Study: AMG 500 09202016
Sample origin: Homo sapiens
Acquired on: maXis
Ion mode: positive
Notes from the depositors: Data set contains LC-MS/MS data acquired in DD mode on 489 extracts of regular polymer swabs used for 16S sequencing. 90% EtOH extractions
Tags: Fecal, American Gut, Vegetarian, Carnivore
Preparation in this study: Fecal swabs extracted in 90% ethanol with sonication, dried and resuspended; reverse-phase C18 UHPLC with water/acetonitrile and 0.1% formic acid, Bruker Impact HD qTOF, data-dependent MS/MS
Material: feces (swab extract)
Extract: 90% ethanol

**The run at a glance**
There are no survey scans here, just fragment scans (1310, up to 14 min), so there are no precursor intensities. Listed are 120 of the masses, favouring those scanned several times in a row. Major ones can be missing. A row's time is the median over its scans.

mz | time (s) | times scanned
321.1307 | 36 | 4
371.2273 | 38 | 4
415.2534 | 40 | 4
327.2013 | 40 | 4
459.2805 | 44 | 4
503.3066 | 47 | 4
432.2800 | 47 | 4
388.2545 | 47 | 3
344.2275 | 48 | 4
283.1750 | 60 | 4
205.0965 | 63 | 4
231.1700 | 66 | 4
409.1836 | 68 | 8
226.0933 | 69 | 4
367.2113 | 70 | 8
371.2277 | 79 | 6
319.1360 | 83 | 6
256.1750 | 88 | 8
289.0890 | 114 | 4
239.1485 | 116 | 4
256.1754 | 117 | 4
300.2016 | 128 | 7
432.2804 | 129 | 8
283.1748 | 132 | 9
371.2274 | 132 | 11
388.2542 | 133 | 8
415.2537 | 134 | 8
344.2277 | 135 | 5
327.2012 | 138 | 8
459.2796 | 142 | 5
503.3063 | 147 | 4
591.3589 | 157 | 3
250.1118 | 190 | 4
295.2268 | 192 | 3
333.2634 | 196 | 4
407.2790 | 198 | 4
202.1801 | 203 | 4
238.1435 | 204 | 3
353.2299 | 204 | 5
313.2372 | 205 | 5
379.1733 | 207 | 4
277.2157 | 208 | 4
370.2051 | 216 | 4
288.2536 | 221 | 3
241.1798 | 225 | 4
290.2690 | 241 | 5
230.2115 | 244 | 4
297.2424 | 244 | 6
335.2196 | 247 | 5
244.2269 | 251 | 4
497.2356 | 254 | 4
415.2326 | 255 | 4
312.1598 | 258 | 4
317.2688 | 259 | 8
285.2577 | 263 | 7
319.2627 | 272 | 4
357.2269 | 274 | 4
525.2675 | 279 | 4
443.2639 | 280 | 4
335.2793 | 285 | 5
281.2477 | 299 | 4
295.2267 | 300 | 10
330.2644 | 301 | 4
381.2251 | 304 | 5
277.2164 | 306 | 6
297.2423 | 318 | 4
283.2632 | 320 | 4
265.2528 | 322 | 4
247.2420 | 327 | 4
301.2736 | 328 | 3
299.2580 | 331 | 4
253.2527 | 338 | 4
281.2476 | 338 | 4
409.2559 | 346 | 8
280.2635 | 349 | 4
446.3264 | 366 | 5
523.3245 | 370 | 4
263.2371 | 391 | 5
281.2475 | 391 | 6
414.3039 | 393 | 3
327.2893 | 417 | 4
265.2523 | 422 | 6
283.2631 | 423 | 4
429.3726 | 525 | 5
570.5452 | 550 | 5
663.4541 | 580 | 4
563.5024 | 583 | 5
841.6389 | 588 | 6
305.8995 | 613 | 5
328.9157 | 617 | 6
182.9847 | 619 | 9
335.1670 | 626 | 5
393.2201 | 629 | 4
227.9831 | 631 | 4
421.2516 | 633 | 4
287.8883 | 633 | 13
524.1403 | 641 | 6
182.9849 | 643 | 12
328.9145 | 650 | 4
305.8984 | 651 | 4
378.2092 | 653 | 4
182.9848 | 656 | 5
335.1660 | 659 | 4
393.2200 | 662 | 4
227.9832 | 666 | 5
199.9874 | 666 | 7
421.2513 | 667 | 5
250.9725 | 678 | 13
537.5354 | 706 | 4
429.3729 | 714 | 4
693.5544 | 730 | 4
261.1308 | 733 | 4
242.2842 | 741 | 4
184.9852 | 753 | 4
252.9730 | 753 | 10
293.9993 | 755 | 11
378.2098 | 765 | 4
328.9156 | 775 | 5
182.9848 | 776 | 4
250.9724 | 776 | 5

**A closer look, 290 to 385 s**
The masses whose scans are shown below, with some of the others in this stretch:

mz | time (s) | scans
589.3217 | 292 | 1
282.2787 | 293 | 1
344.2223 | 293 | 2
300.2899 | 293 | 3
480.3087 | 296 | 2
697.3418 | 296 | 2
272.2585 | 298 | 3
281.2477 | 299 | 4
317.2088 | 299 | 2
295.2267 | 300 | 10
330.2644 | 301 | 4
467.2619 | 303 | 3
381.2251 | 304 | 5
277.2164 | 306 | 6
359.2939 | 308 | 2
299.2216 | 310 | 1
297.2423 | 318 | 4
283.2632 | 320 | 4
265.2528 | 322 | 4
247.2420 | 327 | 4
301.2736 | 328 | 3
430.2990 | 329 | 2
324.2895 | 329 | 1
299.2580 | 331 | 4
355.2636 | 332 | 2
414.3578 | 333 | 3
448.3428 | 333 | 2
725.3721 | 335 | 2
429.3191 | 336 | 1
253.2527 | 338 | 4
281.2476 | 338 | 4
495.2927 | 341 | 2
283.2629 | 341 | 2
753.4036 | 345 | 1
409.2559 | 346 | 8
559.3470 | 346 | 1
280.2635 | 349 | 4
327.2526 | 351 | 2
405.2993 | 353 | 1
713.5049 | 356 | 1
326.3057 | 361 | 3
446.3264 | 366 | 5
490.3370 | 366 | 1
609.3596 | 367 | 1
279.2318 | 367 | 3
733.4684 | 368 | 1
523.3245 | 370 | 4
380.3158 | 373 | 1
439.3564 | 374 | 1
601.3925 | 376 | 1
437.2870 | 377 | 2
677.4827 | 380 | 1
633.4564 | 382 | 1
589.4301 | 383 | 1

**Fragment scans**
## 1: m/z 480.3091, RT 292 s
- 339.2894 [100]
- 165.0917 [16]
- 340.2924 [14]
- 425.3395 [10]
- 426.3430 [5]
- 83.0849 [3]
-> [M+H]+ of LPE 18:1, C23H46NO7P (rule-based lipid annotation). Double-bond position and branching are not determined.

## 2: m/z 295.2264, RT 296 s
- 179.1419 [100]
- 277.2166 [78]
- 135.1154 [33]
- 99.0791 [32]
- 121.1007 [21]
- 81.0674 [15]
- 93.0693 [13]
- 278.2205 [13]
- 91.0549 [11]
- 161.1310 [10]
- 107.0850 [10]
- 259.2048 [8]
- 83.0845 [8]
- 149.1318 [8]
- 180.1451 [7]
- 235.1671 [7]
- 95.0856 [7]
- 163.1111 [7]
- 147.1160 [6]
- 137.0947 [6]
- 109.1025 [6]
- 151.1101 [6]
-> C18H30O3, seen as [M+H]+: FA 18:3;O. Class: fatty acid.
Peak assignments: m/z 83.0845 C6H11+ | m/z 93.0693 C7H9+ | m/z 95.0856 C7H11+ | m/z 99.0791 C6H11O+ | m/z 107.0850 C8H11+ | m/z 121.1007 C9H13+ | m/z 135.1154 C10H15+ | m/z 137.0947 C9H13O+ | m/z 147.1160 C11H15+ | m/z 149.1318 C11H17+ | m/z 161.1310 C12H17+ | m/z 163.1111 C11H15O+ | m/z 179.1419 C12H19O+ | m/z 259.2048 C18H27O+

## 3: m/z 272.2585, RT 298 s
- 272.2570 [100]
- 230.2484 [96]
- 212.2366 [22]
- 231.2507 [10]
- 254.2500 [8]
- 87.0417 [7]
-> Ion formula C16H34NO2+; adduct and structure open. A better scan would help confirm this.

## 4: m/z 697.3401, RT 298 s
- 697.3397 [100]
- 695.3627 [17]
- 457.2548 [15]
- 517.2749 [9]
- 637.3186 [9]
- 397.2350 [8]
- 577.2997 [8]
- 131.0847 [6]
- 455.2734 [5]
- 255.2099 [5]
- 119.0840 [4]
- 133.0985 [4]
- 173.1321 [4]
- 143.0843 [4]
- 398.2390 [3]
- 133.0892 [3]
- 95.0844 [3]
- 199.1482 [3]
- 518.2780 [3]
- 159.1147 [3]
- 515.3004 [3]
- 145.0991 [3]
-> Losses from the precursor: C2H4O2 to 637.3186, C6H12O6 to 517.2749. By mass alone: 173.1321 C13H17+, 143.0843 C11H11+, 131.0847 C10H11+.

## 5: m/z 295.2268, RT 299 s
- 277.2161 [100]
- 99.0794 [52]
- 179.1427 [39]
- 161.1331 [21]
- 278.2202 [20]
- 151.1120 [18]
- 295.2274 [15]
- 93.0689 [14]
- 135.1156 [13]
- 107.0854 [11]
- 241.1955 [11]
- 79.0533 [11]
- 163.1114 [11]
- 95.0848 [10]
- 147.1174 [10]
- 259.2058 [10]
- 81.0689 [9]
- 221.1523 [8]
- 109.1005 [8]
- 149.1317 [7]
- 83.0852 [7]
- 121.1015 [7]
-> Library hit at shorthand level: FA 18:3;O | C18H30O3 | [M+H]+. Compound class: fatty acid.
Peak assignments: m/z 79.0533 C6H7+ | m/z 81.0689 C6H9+ | m/z 83.0852 C6H11+ | m/z 93.0689 C7H9+ | m/z 95.0848 C7H11+ | m/z 99.0794 C6H11O+ | m/z 107.0854 C8H11+ | m/z 109.1005 C8H13+ | m/z 121.1015 C9H13+ | m/z 135.1156 C10H15+ | m/z 149.1317 C11H17+ | m/z 151.1120 C10H15O+ | m/z 163.1114 C11H15O+ | m/z 179.1427 C12H19O+ | m/z 221.1523 C14H21O2+ | m/z 277.2161 C18H29O2+ | m/z 295.2274 C18H31O3+ (precursor)

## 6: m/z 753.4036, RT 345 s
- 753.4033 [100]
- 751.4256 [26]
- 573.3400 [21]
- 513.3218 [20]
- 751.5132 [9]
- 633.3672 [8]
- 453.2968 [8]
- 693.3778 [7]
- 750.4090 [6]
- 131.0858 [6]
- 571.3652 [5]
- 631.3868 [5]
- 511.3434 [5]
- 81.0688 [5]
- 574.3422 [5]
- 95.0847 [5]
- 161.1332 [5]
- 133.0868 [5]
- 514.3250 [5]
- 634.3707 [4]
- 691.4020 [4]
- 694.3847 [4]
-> Losses from the precursor: C6H12O6 to 573.3400. By mass alone: 95.0847 C7H11+.

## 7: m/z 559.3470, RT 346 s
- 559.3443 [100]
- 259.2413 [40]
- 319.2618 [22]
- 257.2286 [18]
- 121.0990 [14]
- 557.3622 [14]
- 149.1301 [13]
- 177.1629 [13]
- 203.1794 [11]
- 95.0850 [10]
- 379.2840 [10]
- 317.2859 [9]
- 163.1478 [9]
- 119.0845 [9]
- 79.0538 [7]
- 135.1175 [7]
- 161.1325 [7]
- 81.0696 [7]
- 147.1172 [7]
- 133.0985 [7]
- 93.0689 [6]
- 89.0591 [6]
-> By mass alone: 163.1478 C12H19+, 119.0845 C9H11+, 95.0850 C7H11+, 93.0689 C7H9+, 89.0591 C4H9O2+, 81.0696 C6H9+, 79.0538 C6H7+.

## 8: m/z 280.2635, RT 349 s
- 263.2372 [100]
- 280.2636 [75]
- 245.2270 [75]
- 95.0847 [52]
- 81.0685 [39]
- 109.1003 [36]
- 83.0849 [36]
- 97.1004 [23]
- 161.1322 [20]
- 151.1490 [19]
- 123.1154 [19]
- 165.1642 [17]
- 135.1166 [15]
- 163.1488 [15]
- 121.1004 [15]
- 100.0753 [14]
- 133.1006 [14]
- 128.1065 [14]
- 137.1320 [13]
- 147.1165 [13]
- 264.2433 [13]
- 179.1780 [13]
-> Ion formula C18H34NO+; adduct and structure open.

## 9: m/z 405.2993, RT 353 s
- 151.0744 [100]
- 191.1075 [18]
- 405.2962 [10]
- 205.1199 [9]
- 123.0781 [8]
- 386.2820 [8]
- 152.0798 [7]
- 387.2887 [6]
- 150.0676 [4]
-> Formula candidates: C25H41O4+, score 0.72. Assuming C25H41O4+: assigned ions: 387.2887 C25H39O3+, 151.0744 C9H11O2+.

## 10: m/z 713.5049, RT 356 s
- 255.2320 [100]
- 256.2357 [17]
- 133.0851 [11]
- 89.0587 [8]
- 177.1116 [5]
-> Ion formula C36H73O13+; adduct and structure open.

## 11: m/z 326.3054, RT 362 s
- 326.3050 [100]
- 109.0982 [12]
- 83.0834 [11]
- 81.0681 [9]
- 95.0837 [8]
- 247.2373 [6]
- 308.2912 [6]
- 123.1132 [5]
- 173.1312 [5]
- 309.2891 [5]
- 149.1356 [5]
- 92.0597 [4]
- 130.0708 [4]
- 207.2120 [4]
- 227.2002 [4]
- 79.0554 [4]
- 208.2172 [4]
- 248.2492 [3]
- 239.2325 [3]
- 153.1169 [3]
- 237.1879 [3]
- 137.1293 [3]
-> Ion formula C20H40NO2+; adduct and structure open.

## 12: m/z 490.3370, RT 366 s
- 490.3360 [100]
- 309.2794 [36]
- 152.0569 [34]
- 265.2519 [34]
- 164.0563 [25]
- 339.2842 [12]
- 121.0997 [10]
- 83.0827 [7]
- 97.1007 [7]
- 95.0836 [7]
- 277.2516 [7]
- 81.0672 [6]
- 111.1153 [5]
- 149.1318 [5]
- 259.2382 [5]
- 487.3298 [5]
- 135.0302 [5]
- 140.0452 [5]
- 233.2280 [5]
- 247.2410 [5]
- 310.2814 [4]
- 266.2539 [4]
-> By mass alone: 164.0563 C6H6N5O+, 149.1318 C11H17+, 140.0452 C5H6N3O2+, 97.1007 C7H13+.

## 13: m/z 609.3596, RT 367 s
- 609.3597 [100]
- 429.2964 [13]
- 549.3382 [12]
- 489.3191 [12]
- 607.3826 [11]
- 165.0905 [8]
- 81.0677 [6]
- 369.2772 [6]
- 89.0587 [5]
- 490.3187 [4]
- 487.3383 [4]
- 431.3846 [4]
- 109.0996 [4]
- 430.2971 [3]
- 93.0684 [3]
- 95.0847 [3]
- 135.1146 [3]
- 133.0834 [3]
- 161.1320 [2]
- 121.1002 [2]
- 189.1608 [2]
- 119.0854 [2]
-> By mass alone: 165.0905 C10H13O2+, 161.1320 C12H17+, 121.1002 C9H13+, 119.0854 C9H11+, 95.0847 C7H11+.

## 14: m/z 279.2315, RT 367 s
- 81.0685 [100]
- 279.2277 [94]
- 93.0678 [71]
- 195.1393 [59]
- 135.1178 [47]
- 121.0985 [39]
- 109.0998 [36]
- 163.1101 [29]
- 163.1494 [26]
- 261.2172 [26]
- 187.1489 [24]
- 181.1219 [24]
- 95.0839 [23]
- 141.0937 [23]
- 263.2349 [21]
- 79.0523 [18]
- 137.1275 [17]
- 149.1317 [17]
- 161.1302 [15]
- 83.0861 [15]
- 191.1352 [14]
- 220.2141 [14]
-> By mass alone: 149.1317 C11H17+.

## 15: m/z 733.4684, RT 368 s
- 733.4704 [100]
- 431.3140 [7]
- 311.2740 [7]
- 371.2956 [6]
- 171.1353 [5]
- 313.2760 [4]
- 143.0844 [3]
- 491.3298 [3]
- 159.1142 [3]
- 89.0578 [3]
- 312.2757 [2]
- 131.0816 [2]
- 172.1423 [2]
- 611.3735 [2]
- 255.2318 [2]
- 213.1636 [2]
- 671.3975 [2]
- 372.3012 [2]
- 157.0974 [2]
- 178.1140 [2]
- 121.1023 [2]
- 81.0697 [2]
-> By mass alone: 143.0844 C11H11+, 81.0697 C6H9+.

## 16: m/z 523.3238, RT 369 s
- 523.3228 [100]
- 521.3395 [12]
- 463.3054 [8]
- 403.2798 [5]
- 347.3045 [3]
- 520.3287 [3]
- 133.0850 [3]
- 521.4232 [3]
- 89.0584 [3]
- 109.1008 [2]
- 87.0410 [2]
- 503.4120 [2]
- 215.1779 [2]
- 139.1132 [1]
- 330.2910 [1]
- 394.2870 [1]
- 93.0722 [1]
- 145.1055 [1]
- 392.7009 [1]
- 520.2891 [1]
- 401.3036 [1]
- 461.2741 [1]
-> Tentative composition C29H47O8+. A better scan would help confirm this.

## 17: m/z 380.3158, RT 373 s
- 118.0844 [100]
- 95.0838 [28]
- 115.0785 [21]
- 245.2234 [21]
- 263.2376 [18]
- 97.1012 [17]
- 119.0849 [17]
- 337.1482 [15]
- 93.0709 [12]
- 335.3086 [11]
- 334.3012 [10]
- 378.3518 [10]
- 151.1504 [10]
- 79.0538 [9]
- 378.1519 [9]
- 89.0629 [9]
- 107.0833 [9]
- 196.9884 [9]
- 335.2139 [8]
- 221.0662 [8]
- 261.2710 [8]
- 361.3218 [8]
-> Ion formula C23H42NO3+; adduct and structure open. Much of the strong signal is not assigned to this ion.

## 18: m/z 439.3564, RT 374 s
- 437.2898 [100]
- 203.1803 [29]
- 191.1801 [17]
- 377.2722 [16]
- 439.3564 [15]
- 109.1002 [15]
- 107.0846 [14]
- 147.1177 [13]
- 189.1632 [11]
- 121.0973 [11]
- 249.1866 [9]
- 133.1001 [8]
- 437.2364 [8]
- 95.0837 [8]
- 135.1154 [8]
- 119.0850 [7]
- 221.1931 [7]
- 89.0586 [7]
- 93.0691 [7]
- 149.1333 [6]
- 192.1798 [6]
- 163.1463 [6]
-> Ion formula C30H47O2+; adduct and structure open. A better scan would help confirm this.

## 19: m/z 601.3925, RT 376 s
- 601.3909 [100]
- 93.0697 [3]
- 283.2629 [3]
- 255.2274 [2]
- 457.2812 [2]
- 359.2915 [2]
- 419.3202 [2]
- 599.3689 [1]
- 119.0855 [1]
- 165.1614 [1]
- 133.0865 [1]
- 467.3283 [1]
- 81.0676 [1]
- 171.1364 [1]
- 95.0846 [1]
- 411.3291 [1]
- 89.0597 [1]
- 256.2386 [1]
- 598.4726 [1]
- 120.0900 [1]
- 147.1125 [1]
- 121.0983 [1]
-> Ion formula C30H58NaO10+; adduct and structure open. A better scan would help confirm this.

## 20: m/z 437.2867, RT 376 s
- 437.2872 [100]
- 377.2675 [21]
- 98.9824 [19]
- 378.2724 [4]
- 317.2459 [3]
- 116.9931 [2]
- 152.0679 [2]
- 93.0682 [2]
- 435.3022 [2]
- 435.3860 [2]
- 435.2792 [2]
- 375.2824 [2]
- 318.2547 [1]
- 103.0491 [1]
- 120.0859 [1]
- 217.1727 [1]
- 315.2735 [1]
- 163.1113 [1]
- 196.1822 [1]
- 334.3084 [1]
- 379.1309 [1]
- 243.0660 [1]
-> Tentative composition C23H42NaO6+. A better scan would help confirm this. Estimated probability 0.88.
Peak assignments: m/z 163.1113 C11H15O+ | m/z 317.2459 C21H33O2+ | m/z 377.2675 C23H37O4+ | m/z 437.2872 C23H42NaO6+ (precursor)

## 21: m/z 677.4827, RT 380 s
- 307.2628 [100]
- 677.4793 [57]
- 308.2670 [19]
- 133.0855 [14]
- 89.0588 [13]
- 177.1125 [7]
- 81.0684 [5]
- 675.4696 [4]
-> Likely formula C34H70O11 ([M+Na]+, ion C34H70NaO11+). This ion alone may not settle the call. Estimated probability 0.76.
Peak assignments: m/z 89.0588 C4H9O2+ | m/z 133.0855 C6H13O3+ | m/z 307.2628 C20H35O2+ | m/z 677.4793 C34H70NaO11+ (precursor)

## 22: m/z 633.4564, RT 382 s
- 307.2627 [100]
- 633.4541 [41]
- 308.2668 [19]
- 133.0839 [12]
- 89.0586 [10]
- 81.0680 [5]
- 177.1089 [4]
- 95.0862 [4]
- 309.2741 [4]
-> Tentative composition C32H66NaO10+. This ion alone may not settle the call. Estimated probability 0.61.
Peak assignments: m/z 89.0586 C4H9O2+ | m/z 307.2627 C20H35O2+ | m/z 633.4541 C32H66NaO10+ (precursor)

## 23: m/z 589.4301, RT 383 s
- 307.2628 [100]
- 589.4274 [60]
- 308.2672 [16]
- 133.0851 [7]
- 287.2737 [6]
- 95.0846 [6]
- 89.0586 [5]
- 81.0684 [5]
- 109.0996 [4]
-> Tentative composition C30H62NaO9+. This ion alone may not settle the call. Estimated probability 0.72.
Peak assignments: m/z 89.0586 C4H9O2+ | m/z 95.0846 C7H11+ | m/z 133.0851 C6H13O3+ | m/z 307.2628 C20H35O2+ | m/z 589.4274 C30H62NaO9+ (precursor)

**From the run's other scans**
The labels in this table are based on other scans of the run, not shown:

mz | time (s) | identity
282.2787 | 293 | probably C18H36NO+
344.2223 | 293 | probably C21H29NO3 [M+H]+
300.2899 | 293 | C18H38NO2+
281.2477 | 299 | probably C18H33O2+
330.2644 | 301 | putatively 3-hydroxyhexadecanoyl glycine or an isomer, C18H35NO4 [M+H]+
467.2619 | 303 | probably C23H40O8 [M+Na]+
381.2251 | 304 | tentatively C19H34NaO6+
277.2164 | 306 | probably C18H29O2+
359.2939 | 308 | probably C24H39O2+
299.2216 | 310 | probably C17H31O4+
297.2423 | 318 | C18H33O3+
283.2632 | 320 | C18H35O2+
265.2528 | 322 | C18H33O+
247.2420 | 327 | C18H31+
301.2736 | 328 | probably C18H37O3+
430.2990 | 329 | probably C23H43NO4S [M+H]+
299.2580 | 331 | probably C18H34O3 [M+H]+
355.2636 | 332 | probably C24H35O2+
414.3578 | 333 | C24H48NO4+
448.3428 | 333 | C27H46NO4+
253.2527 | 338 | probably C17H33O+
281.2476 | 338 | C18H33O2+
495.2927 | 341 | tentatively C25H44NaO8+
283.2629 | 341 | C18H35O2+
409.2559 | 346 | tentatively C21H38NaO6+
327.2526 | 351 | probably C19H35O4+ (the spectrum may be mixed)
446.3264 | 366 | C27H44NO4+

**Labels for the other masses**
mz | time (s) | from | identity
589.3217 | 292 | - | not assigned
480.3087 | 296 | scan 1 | LPE 18:1, C23H46NO7P [M+H]+
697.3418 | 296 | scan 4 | not assigned
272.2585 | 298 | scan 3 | probably C16H34NO2+
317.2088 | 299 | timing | probably [M+Na]+ of the molecule that gives 295.2267 (putatively FA 18:3;O)
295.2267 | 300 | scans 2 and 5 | putatively FA 18:3;O, C18H30O3 [M+H]+
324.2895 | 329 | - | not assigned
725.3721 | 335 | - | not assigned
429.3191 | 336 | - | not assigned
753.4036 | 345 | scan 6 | not assigned
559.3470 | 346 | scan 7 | not assigned
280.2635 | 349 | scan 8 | probably C18H34NO+
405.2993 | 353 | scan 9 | not assigned
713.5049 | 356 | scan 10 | probably C36H73O13+
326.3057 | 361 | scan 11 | probably C20H40NO2+
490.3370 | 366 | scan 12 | not assigned
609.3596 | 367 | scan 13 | not assigned
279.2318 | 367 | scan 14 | not assigned
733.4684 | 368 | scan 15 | not assigned
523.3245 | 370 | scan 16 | tentatively C29H47O8+
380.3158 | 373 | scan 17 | probably C23H42NO3+ (the spectrum may be mixed)
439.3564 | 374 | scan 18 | probably C30H47O2+
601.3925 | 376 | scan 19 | probably C30H58NaO10+
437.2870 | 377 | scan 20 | tentatively C23H42NaO6+
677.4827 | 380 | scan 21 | probably C34H70O11 [M+Na]+
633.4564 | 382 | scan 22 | tentatively C32H66NaO10+
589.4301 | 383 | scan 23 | tentatively C30H62NaO9+

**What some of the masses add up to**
- At 300 s, 2 masses probably come from one molecule, putatively FA 18:3;O (C18H30O3): 295.2267 [M+H]+ and 317.2088 [M+Na]+.